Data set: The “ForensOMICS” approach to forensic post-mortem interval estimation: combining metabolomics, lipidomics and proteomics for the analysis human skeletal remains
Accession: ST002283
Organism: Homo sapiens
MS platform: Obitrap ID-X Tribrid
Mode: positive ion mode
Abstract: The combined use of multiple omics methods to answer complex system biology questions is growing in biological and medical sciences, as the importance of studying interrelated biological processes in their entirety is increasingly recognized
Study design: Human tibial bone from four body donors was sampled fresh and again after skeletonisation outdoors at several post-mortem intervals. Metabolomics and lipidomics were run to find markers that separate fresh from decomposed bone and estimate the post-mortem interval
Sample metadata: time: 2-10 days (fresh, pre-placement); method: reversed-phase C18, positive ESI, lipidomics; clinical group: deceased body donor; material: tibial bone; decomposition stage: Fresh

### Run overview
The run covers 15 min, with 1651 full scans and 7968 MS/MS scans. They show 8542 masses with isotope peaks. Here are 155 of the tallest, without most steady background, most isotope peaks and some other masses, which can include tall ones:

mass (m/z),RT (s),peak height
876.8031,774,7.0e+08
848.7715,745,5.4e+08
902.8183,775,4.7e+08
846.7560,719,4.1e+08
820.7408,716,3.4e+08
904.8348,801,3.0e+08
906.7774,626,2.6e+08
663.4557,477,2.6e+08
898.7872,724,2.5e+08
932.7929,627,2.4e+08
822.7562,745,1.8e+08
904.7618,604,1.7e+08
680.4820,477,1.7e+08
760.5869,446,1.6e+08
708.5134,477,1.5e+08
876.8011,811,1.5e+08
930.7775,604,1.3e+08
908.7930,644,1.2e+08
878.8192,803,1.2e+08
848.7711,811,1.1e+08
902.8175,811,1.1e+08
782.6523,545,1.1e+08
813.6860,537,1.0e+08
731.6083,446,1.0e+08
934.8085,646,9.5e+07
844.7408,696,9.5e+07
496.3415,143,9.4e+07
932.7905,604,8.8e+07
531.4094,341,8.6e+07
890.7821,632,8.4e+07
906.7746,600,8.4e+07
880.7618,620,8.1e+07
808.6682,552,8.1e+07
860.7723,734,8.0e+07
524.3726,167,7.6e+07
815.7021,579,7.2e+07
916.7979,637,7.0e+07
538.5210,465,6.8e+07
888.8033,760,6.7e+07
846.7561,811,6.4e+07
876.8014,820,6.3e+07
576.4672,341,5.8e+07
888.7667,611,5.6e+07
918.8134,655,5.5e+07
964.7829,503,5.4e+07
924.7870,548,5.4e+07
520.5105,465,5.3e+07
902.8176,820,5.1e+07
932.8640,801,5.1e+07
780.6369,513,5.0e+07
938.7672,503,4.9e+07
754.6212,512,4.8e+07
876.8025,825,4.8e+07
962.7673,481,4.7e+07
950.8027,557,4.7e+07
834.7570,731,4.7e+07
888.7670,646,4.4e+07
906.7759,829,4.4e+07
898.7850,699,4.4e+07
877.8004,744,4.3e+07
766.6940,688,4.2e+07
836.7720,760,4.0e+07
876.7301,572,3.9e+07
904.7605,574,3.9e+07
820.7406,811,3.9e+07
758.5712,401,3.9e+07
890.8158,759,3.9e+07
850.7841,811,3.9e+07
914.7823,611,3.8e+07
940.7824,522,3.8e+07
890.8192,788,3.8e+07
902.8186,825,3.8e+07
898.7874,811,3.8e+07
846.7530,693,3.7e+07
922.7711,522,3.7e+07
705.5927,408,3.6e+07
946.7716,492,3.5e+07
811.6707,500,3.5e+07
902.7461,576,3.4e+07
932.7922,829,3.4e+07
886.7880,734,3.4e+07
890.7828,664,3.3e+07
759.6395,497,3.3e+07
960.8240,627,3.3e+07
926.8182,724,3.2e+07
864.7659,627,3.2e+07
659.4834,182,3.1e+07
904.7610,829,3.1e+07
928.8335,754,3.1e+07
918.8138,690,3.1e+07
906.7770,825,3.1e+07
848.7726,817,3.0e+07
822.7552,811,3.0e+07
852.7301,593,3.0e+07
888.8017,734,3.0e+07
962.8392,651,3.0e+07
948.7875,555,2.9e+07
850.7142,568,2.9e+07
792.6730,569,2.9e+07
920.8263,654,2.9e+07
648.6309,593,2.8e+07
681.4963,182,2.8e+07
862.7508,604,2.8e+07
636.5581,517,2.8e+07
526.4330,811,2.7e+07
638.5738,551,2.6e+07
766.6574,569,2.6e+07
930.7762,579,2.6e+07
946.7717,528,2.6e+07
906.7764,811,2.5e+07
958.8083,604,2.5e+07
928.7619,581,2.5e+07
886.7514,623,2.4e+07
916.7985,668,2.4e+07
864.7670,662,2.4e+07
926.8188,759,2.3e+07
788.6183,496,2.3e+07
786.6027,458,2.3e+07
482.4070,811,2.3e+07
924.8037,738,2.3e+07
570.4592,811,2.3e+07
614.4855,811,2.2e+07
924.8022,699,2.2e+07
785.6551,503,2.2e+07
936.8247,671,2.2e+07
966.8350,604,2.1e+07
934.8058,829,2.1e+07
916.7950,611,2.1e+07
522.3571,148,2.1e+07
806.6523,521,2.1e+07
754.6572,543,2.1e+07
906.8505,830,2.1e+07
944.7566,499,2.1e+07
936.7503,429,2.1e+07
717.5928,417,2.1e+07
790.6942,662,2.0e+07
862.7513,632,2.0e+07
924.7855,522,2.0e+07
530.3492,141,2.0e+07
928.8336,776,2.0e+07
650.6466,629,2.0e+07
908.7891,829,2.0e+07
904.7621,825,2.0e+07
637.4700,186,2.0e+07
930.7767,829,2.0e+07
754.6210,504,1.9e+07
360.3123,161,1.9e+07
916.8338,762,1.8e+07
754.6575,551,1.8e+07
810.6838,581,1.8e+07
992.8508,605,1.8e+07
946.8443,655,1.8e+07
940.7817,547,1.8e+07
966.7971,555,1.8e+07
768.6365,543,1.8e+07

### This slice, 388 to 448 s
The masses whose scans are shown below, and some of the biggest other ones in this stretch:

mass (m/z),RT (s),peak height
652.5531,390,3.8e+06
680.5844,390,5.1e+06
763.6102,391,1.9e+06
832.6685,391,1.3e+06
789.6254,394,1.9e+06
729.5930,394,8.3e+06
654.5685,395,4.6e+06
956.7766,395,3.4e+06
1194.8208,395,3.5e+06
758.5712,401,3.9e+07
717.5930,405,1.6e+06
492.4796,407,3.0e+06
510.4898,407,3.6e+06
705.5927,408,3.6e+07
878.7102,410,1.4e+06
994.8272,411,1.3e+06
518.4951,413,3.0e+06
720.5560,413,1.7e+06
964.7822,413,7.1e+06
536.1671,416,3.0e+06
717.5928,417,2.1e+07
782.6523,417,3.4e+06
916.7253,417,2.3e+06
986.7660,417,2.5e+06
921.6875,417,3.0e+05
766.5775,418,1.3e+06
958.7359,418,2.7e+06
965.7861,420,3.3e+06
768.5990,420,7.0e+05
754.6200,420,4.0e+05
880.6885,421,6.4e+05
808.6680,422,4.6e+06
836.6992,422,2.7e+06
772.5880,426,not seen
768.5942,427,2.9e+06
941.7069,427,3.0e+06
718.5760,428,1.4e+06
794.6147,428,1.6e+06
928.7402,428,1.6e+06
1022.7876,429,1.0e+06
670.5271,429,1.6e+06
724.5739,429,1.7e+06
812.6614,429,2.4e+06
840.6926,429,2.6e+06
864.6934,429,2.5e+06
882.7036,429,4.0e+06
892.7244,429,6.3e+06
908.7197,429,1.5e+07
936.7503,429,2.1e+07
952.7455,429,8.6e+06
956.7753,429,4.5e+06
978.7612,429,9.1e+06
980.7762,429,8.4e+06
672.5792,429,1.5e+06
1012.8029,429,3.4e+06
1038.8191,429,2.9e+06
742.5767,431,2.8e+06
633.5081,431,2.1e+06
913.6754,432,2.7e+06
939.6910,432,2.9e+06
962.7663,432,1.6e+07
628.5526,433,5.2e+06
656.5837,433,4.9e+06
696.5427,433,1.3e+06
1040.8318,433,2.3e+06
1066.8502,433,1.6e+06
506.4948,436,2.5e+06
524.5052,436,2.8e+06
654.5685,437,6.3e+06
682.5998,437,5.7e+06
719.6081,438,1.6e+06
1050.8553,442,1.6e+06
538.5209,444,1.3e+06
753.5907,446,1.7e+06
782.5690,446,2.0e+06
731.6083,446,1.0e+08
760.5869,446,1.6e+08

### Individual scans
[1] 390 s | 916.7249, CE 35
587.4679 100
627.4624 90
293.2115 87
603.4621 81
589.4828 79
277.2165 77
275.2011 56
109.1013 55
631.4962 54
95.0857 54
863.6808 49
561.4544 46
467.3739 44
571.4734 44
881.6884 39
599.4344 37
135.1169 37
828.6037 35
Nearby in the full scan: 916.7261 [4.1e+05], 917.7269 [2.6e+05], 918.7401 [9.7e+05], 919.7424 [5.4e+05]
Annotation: Best ion formula, uncertain: C55H98NO9+.
Peak formulas, by exact mass:
- 95.0857: C7H11+
- 109.1013: C8H13+
- 275.2011: C18H27O2+
- 277.2165: C18H29O2+
- 293.2115: C18H29O3+
- 467.3739: C28H51O5+
- 571.4734: C37H63O4+
- 587.4679: C37H63O5+
- 589.4828: C37H65O5+
- 603.4621: C37H63O6+
- 627.4624: C39H63O6+
- 631.4962: C39H67O6+
- 881.6884: C55H93O8+ loss of H2O + NH3

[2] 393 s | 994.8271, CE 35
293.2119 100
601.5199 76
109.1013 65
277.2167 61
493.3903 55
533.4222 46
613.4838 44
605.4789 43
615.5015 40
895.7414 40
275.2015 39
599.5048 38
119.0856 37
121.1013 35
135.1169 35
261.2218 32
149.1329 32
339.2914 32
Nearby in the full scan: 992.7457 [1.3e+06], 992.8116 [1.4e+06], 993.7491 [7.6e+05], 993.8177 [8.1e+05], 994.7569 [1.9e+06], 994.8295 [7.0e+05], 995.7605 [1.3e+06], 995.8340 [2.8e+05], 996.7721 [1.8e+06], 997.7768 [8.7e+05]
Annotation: By mass alone: 149.1329 C11H17+, 119.0856 C9H11+, 109.1013 C8H13+. The spectrum may be mixed.

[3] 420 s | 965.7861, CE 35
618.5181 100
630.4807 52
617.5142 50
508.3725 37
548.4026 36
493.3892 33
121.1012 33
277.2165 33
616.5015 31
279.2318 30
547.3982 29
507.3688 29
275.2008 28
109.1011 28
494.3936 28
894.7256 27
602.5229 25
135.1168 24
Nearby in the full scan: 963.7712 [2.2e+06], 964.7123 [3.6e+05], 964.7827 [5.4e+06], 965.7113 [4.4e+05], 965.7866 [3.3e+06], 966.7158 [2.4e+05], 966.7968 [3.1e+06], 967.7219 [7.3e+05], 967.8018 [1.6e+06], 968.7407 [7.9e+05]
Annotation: By mass alone: 109.1011 C8H13+.

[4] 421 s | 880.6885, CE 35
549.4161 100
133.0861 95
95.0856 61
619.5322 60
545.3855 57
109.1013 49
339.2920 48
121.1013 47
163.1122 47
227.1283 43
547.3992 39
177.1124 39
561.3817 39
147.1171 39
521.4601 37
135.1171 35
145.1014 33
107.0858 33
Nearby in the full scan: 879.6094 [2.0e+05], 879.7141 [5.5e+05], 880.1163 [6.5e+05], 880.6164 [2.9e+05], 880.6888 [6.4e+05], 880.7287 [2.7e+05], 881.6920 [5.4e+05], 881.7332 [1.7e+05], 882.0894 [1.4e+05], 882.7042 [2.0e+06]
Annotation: By mass alone: 163.1122 C11H15O+, 147.1171 C11H15+, 145.1014 C11H13+, 133.0861 C6H13O3+, 109.1013 C8H13+, 107.0858 C8H11+, 95.0856 C7H11+. Commonly read as 133.0861 (polyethylene glycol unit), though other structures fit. The spectrum may be mixed.

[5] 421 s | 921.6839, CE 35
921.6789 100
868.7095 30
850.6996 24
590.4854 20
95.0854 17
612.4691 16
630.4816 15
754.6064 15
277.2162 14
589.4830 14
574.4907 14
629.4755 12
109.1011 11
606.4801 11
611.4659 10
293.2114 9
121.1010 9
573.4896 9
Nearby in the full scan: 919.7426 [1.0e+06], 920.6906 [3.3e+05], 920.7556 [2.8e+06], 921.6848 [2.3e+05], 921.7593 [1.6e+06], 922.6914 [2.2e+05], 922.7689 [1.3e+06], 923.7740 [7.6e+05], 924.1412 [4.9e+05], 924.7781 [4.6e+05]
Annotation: Best ion formula, uncertain: C55H94NaO9+. Another ion of the same compound would help confirm this. The spectrum may be mixed.
Peak formulas, by exact mass:
- 95.0854: C7H11+
- 109.1011: C8H13+
- 277.2162: C18H29O2+
- 293.2114: C18H29O3+
- 573.4896: C37H65O4+
- 630.4816: C37H67NaO6+•
- 754.6064: C46H83NaO6+•
- 921.6789: C55H94NaO9+ precursor

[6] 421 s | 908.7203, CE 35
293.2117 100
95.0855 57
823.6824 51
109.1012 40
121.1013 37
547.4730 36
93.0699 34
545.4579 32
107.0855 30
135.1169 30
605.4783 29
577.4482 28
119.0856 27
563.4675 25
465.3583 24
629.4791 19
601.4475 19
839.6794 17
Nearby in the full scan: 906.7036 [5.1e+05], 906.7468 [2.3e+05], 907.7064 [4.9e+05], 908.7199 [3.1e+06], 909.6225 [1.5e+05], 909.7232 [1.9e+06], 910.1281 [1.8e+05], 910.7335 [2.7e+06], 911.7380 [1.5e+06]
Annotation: By mass alone: 119.0856 C9H11+, 109.1012 C8H13+, 107.0855 C8H11+, 95.0855 C7H11+, 93.0699 C7H9+.

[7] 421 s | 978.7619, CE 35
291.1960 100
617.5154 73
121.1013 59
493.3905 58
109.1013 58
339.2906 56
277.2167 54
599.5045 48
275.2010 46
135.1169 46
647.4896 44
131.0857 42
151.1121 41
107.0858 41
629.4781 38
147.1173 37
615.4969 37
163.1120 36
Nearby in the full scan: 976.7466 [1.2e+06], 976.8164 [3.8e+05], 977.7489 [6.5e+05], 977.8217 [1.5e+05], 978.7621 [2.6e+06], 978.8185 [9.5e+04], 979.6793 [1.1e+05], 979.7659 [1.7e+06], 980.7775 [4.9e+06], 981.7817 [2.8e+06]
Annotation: By mass alone: 163.1120 C11H15O+, 151.1121 C10H15O+, 147.1173 C11H15+, 131.0857 C10H11+, 109.1013 C8H13+, 107.0858 C8H11+.

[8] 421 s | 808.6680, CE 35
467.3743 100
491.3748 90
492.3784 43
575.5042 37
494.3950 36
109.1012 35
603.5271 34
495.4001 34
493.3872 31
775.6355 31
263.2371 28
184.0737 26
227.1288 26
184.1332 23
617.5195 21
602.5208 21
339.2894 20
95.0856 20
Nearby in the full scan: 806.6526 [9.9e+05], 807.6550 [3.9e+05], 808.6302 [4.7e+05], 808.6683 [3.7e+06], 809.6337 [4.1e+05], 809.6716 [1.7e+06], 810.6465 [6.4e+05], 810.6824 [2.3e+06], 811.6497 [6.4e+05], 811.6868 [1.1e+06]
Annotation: Best ion formula, uncertain: C48H90NO8+. This scan alone may not settle the call.
Peak formulas, by exact mass:
- 95.0856: C7H11+
- 109.1012: C8H13+
- 184.1332: C10H18NO2+
- 227.1288: C12H19O4+
- 263.2371: C18H31O+
- 339.2894: C21H39O3+
- 467.3743: C28H51O5+
- 491.3748: C30H51O5+
- 493.3872: C30H53O5+
- 494.3950: C30H54O5+•
- 575.5042: C37H67O4+
- 775.6355: C47H85NO7+•

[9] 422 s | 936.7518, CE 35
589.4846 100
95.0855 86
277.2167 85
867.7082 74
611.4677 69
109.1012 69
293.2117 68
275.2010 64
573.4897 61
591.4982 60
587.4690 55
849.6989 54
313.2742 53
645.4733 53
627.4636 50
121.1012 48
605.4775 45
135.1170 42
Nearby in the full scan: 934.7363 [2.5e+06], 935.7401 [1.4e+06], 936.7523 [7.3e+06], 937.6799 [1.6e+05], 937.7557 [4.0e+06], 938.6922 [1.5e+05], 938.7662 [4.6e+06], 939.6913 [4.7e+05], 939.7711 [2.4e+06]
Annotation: Best ion formula, uncertain: C55H102NO10+.
Peak formulas, by exact mass:
- 95.0855: C7H11+
- 109.1012: C8H13+
- 275.2010: C18H27O2+
- 277.2167: C18H29O2+
- 293.2117: C18H29O3+
- 313.2742: C19H37O3+
- 573.4897: C37H65O4+
- 587.4690: C37H63O5+
- 589.4846: C37H65O5+
- 591.4982: C37H67O5+
- 605.4775: C37H65O6+

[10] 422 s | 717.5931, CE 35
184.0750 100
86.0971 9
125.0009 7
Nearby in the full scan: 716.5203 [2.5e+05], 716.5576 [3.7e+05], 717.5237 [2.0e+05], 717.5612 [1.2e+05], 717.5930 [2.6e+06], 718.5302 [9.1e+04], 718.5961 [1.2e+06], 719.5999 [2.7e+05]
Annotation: A weak lead: SM 35:1;O2, C40H82N2O6P, [M]+.
Peak formulas, by exact mass:
- 86.0971: C5H12N+
- 184.0750: C12H10NO+

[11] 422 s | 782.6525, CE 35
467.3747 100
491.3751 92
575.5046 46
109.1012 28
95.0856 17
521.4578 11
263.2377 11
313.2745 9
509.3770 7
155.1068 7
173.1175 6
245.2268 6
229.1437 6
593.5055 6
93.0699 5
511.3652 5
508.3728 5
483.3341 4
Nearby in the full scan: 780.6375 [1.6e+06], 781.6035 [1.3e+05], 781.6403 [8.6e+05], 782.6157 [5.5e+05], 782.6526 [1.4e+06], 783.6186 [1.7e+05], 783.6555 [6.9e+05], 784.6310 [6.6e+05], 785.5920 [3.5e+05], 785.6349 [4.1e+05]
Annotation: Best ion formula, uncertain: C46H88NO8+.
Peak formulas, by exact mass:
- 93.0699: C7H9+
- 95.0856: C7H11+
- 109.1012: C8H13+
- 155.1068: C9H15O2+
- 173.1175: C9H17O3+
- 229.1437: C12H21O4+
- 245.2268: C18H29+
- 263.2377: C18H31O+
- 313.2745: C19H37O3+
- 467.3747: C28H51O5+
- 483.3341: C27H47O7+
- 511.3652: C29H51O7+
- 521.4578: C33H61O4+
- 575.5046: C37H67O4+

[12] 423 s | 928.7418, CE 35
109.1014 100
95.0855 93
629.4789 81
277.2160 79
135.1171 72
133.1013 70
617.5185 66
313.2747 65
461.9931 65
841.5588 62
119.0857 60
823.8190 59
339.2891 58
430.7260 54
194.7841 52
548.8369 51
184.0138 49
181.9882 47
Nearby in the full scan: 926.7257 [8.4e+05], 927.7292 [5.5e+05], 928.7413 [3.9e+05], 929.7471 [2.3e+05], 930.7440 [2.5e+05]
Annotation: Best ion formula, uncertain: C60H98NO6+.
Peak formulas, by exact mass:
- 95.0855: C7H11+
- 109.1014: C8H13+
- 119.0857: C9H11+
- 133.1013: C10H13+
- 277.2160: C18H29O2+
- 313.2747: C19H37O3+
- 339.2891: C21H39O3+
- 617.5185: C42H67NO2+•
- 629.4789: C39H65O6+

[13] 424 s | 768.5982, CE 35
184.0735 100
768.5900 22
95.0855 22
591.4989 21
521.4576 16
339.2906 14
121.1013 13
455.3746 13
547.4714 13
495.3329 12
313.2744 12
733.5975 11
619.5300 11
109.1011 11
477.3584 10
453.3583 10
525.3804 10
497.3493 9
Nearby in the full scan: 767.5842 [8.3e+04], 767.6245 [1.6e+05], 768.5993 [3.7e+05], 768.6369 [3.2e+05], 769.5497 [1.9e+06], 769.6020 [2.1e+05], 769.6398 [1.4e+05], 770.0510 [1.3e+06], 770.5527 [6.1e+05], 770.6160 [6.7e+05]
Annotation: By mass alone: 109.1011 C8H13+, 95.0855 C7H11+.

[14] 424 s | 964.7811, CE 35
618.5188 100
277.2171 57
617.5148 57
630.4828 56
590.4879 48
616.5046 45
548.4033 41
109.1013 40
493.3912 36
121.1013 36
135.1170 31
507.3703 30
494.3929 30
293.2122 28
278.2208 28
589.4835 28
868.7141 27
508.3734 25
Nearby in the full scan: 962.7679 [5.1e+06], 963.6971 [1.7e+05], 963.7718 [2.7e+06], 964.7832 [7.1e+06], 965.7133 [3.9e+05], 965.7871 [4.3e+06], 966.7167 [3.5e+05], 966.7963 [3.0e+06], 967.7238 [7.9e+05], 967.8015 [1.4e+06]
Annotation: By mass alone: 109.1013 C8H13+.

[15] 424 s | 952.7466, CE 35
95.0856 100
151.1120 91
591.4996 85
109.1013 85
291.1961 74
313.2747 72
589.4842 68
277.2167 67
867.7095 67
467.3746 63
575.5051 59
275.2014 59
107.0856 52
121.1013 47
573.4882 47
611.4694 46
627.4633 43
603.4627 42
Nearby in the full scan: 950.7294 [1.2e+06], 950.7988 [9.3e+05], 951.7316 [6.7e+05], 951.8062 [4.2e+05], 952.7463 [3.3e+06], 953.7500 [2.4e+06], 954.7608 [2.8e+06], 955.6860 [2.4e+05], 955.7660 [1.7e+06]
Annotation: By mass alone: 151.1120 C10H15O+, 109.1013 C8H13+, 107.0856 C8H11+, 95.0856 C7H11+.

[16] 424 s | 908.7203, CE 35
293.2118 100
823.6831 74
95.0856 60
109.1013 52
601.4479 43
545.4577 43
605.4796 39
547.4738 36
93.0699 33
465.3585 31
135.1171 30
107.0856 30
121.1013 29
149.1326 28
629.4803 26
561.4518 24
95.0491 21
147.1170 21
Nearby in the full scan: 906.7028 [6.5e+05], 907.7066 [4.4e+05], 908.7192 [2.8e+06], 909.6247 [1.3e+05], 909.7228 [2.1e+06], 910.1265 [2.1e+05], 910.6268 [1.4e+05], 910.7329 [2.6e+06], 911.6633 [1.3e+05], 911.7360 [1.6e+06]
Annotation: By mass alone: 149.1326 C11H17+, 147.1170 C11H15+, 109.1013 C8H13+, 107.0856 C8H11+, 95.0856 C7H11+, 95.0491 C6H7O+, 93.0699 C7H9+.

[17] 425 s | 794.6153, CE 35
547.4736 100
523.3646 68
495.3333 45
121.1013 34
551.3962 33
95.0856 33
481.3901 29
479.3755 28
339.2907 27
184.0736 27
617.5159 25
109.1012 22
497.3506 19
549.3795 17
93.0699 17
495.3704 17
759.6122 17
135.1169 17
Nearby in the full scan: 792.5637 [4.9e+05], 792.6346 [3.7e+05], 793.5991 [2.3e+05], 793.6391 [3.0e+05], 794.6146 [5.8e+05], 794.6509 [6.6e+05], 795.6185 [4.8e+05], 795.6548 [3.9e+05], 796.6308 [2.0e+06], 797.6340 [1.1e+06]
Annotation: By mass alone: 109.1012 C8H13+, 95.0856 C7H11+, 93.0699 C7H9+. The spectrum may be mixed.

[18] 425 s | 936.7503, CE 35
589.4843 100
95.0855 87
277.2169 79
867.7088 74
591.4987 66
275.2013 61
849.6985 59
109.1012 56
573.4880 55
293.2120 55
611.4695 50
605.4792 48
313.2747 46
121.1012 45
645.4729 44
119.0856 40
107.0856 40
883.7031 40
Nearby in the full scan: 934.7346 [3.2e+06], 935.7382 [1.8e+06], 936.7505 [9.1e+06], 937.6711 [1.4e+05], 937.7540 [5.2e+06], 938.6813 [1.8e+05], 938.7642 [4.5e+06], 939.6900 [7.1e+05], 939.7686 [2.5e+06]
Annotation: Best ion formula, uncertain: C55H102NO10+.
Peak formulas, by exact mass:
- 95.0855: C7H11+
- 107.0856: C8H11+
- 109.1012: C8H13+
- 119.0856: C9H11+
- 275.2013: C18H27O2+
- 277.2169: C18H29O2+
- 293.2120: C18H29O3+
- 313.2747: C19H37O3+
- 573.4880: C37H65O4+
- 589.4843: C37H65O5+
- 591.4987: C37H67O5+
- 605.4792: C37H65O6+
- 883.7031: C55H95O8+ loss of 2 H2O + NH3

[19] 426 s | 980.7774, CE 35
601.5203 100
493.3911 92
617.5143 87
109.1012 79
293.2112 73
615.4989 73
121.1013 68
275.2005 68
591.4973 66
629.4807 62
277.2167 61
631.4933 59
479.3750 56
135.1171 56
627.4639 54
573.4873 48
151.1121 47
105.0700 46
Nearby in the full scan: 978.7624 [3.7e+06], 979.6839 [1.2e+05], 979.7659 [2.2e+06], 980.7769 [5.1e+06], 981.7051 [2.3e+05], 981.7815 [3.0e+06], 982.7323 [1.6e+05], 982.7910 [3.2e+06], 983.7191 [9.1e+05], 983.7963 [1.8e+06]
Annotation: By mass alone: 151.1121 C10H15O+, 109.1012 C8H13+, 105.0700 C8H9+.

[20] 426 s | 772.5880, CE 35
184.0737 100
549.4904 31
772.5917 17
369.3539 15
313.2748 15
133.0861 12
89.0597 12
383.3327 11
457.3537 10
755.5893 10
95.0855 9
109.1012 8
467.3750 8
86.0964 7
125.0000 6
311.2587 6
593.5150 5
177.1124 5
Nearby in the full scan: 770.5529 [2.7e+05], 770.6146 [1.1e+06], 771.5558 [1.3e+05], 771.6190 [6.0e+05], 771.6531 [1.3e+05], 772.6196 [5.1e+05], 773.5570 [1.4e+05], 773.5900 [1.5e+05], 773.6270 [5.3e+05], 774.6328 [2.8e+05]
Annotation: Best ion formula, uncertain: C43H83NO8P+. Class: Glycerophospholipids.
Peak formulas, by exact mass:
- 86.0964: C5H12N+
- 95.0855: C7H11+
- 109.1012: C8H13+
- 125.0000: C2H6O4P+
- 184.0737: C5H15NO4P+
- 311.2587: C19H35O3+
- 313.2748: C19H37O3+
- 383.3327: C27H43O+
- 467.3750: C28H51O5+
- 549.4904: C35H65O4+
- 593.5150: C37H69O5+
- 772.5917: C43H83NO8P+ precursor

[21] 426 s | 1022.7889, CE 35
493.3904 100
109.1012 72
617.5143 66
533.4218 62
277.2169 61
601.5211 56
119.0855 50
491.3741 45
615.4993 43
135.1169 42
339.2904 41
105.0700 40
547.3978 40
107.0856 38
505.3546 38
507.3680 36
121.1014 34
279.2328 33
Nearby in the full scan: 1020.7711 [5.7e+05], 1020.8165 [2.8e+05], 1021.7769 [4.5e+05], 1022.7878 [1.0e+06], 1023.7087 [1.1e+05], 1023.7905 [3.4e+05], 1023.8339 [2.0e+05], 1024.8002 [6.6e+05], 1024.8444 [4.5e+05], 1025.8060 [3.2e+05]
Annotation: By mass alone: 119.0855 C9H11+, 109.1012 C8H13+, 107.0856 C8H11+, 105.0700 C8H9+.

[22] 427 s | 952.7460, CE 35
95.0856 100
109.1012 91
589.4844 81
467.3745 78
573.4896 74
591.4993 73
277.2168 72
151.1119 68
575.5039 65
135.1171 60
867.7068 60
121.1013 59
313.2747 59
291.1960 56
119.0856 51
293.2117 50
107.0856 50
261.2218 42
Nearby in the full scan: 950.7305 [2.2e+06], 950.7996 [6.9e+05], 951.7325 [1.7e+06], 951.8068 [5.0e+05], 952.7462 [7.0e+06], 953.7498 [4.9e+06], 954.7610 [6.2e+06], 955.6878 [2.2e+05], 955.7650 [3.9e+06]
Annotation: By mass alone: 151.1119 C10H15O+, 119.0856 C9H11+, 109.1012 C8H13+, 107.0856 C8H11+, 95.0856 C7H11+.

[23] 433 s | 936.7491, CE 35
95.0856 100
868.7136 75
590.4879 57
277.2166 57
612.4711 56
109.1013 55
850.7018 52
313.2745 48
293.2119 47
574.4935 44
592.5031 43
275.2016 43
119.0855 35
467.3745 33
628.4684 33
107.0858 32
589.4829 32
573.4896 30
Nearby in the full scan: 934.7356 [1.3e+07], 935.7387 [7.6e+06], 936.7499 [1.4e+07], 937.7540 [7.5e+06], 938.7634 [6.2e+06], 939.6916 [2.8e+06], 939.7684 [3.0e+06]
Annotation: By mass alone: 119.0855 C9H11+, 109.1013 C8H13+, 107.0858 C8H11+, 95.0856 C7H11+.

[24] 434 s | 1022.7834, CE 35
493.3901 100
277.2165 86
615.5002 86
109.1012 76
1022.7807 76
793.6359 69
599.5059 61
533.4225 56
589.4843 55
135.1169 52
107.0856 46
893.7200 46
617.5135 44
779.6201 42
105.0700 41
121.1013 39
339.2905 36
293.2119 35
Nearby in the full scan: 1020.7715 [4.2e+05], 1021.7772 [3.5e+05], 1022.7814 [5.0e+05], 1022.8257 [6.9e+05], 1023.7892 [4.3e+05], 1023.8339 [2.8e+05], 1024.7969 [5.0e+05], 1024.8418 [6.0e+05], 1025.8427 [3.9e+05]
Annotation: By mass alone: 109.1012 C8H13+, 107.0856 C8H11+, 105.0700 C8H9+. The spectrum may be mixed.

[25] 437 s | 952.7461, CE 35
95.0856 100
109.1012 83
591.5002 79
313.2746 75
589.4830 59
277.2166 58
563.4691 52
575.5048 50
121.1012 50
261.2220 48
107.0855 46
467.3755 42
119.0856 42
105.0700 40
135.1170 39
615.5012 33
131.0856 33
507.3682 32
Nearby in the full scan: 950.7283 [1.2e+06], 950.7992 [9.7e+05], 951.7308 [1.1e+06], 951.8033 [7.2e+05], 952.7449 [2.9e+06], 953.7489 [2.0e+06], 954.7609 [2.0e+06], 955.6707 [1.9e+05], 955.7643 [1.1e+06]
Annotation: By mass alone: 131.0856 C10H11+, 119.0856 C9H11+, 109.1012 C8H13+, 107.0855 C8H11+, 105.0700 C8H9+, 95.0856 C7H11+.

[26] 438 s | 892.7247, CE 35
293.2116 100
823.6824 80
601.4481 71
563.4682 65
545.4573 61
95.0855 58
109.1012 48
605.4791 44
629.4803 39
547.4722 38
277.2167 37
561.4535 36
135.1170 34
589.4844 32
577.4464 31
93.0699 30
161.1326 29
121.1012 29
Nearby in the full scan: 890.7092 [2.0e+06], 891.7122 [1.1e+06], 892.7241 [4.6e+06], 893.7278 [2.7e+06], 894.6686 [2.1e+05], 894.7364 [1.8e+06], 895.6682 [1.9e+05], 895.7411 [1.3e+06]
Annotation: Best ion formula, uncertain: C53H98NO9+. Another ion of the same compound would help confirm this.
Peak formulas, by exact mass:
- 93.0699: C7H9+
- 95.0855: C7H11+
- 109.1012: C8H13+
- 161.1326: C12H17+
- 277.2167: C18H29O2+
- 293.2116: C18H29O3+
- 545.4573: C35H61O4+
- 547.4722: C35H63O4+
- 561.4535: C35H61O5+
- 563.4682: C35H63O5+
- 577.4464: C35H61O6+
- 589.4844: C37H65O5+
- 605.4791: C37H65O6+

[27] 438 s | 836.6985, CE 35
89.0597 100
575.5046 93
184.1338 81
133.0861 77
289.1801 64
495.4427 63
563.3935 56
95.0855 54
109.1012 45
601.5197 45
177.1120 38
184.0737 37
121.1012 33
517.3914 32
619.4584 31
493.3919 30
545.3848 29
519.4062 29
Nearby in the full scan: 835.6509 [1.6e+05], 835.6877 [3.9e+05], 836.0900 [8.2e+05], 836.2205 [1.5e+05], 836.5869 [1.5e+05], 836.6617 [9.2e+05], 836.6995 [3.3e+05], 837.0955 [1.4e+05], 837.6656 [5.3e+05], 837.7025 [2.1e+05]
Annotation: By mass alone: 133.0861 C6H13O3+, 109.1012 C8H13+, 95.0855 C7H11+, 89.0597 C4H9O2+. Commonly read as 133.0861 (polyethylene glycol unit), 89.0597 (polyethylene glycol unit), though other structures fit. The spectrum may be mixed.

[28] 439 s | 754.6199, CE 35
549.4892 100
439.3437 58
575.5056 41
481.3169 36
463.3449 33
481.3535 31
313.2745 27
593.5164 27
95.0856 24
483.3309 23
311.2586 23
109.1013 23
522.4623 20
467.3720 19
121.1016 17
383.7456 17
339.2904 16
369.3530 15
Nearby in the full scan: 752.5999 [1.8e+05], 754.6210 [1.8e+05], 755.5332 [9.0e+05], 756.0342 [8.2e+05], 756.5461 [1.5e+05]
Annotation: Best ion formula, uncertain: C44H84NO8+.
Peak formulas, by exact mass:
- 95.0856: C7H11+
- 109.1013: C8H13+
- 311.2586: C19H35O3+
- 313.2745: C19H37O3+
- 339.2904: C21H39O3+
- 369.3530: C27H45+
- 439.3437: C26H47O5+
- 467.3720: C28H51O5+
- 481.3535: C28H49O6+
- 483.3309: C27H47O7+
- 549.4892: C35H65O4+
- 575.5056: C37H67O4+
- 593.5164: C37H69O5+

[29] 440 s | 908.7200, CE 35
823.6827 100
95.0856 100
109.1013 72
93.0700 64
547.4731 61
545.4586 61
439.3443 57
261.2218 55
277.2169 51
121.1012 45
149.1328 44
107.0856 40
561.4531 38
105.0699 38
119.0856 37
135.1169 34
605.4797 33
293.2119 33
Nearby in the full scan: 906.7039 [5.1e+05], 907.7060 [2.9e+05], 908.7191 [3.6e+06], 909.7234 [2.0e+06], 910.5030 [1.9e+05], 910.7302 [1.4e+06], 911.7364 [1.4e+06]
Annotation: By mass alone: 149.1328 C11H17+, 119.0856 C9H11+, 109.1013 C8H13+, 107.0856 C8H11+, 105.0699 C8H9+, 95.0856 C7H11+, 93.0700 C7H9+.

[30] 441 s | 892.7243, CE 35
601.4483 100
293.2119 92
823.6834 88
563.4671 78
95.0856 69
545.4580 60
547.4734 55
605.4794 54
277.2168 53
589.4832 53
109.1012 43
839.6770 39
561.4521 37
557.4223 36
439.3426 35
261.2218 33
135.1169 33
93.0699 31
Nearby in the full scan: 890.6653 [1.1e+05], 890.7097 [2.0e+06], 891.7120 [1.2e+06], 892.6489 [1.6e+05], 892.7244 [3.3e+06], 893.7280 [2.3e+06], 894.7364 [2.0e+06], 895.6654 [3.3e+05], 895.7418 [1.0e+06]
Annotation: By mass alone: 109.1012 C8H13+, 95.0856 C7H11+, 93.0699 C7H9+.

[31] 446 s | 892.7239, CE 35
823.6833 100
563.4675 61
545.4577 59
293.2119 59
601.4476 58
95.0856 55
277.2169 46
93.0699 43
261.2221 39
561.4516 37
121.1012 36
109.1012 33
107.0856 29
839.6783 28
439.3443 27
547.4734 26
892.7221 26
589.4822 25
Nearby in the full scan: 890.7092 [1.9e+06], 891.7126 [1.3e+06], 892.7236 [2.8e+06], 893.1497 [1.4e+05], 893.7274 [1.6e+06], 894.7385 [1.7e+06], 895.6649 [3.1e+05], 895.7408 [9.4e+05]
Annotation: Best ion formula, uncertain: C53H98NO9+. Another ion of the same compound would help confirm this.
Peak formulas, by exact mass:
- 93.0699: C7H9+
- 95.0856: C7H11+
- 107.0856: C8H11+
- 109.1012: C8H13+
- 261.2221: C18H29O+
- 277.2169: C18H29O2+
- 293.2119: C18H29O3+
- 439.3443: C29H45NO2+•
- 545.4577: C35H61O4+
- 547.4734: C35H63O4+
- 561.4516: C35H61O5+
- 563.4675: C35H63O5+
- 589.4822: C37H65O5+
- 839.6783: C53H91O7+ loss of 2 H2O + NH3
- 892.7221: C53H98NO9+ precursor

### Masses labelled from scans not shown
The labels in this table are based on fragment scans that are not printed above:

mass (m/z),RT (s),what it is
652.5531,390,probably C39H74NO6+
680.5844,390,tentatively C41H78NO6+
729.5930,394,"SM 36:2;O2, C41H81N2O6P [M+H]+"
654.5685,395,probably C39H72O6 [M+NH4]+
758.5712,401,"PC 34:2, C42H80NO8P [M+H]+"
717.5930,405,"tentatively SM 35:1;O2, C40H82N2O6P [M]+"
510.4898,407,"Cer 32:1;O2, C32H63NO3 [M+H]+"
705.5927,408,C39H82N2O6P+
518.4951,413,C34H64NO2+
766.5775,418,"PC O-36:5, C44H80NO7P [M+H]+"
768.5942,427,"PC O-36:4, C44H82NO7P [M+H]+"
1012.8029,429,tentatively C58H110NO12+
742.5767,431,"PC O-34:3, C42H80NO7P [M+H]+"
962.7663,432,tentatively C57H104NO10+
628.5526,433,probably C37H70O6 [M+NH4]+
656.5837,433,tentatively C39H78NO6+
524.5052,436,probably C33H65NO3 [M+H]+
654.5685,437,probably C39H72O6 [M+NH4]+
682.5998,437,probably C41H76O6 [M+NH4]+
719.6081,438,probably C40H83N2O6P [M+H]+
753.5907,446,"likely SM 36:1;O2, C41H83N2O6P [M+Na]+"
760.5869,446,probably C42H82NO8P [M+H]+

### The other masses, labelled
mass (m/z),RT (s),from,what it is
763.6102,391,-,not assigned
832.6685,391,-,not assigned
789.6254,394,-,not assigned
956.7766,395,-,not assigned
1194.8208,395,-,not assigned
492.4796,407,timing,probably [M+H-H2O]+ of the molecule that gives 510.4898 (Cer 32:1;O2)
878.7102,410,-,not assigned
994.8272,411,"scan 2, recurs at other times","not assigned (perhaps background, or a peak's tail)"
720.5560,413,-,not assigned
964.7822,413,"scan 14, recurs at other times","not assigned (perhaps background, or a peak's tail)"
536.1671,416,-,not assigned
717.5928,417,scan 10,"tentatively SM 35:1;O2, C40H82N2O6P [M]+"
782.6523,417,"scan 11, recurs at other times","tentatively C46H88NO8+ (perhaps background, or a peak's tail)"
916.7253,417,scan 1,tentatively C55H98NO9+
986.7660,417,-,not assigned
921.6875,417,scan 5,tentatively C55H94NaO9+ (the spectrum may be mixed)
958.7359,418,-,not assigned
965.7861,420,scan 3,not assigned
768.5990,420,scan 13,not assigned
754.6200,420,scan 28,tentatively C44H84NO8+
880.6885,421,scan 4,not assigned
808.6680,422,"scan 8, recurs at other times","tentatively C48H90NO8+ (perhaps background, or a peak's tail)"
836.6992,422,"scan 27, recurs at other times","not assigned (perhaps background, or a peak's tail)"
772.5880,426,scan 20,"tentatively C43H83NO8P+ (not in the survey scan, so doubtful)"
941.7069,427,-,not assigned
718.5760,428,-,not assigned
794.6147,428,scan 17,not assigned
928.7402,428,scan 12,tentatively C60H98NO6+
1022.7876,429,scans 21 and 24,not assigned
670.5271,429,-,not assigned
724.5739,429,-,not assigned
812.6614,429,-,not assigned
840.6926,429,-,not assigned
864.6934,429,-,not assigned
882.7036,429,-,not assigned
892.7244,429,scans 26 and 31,tentatively C53H98NO9+
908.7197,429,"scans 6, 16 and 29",not assigned
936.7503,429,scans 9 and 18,tentatively C55H102NO10+
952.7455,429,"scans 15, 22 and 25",not assigned
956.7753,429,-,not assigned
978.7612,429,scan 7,not assigned
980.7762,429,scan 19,not assigned
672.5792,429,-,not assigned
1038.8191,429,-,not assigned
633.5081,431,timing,probably [M+Na]+ of the molecule that gives 628.5526 (C37H70O6)
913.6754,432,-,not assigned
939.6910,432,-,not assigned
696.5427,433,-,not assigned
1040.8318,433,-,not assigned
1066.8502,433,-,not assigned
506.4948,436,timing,probably [M+H-H2O]+ of the molecule that gives 524.5052 (C33H65NO3)
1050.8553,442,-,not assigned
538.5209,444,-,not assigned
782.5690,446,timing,probably [M+Na]+ of the molecule that gives 760.5869 (C42H82NO8P)
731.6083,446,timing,probably [M+H]+ of the molecule that gives 753.5907 (likely SM 36:1;O2)

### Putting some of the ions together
- At 407 s, 2 masses probably come from one molecule, Cer 32:1;O2 (C32H63NO3): 510.4898 [M+H]+ and 492.4796 [M+H-H2O]+.
- At 433 s, 2 masses probably come from one molecule, C37H70O6: 628.5526 [M+NH4]+ and 633.5081 [M+Na]+.
- At 436 s, 2 masses probably come from one molecule, C33H65NO3: 524.5052 [M+H]+ and 506.4948 [M+H-H2O]+.
- At 446 s, 2 masses probably come from one molecule, likely SM 36:1;O2 (C41H83N2O6P): 753.5907 [M+Na]+ and 731.6083 [M+H]+.
- At 446 s, 2 masses probably come from one molecule, C42H82NO8P: 760.5869 [M+H]+ and 782.5690 [M+Na]+.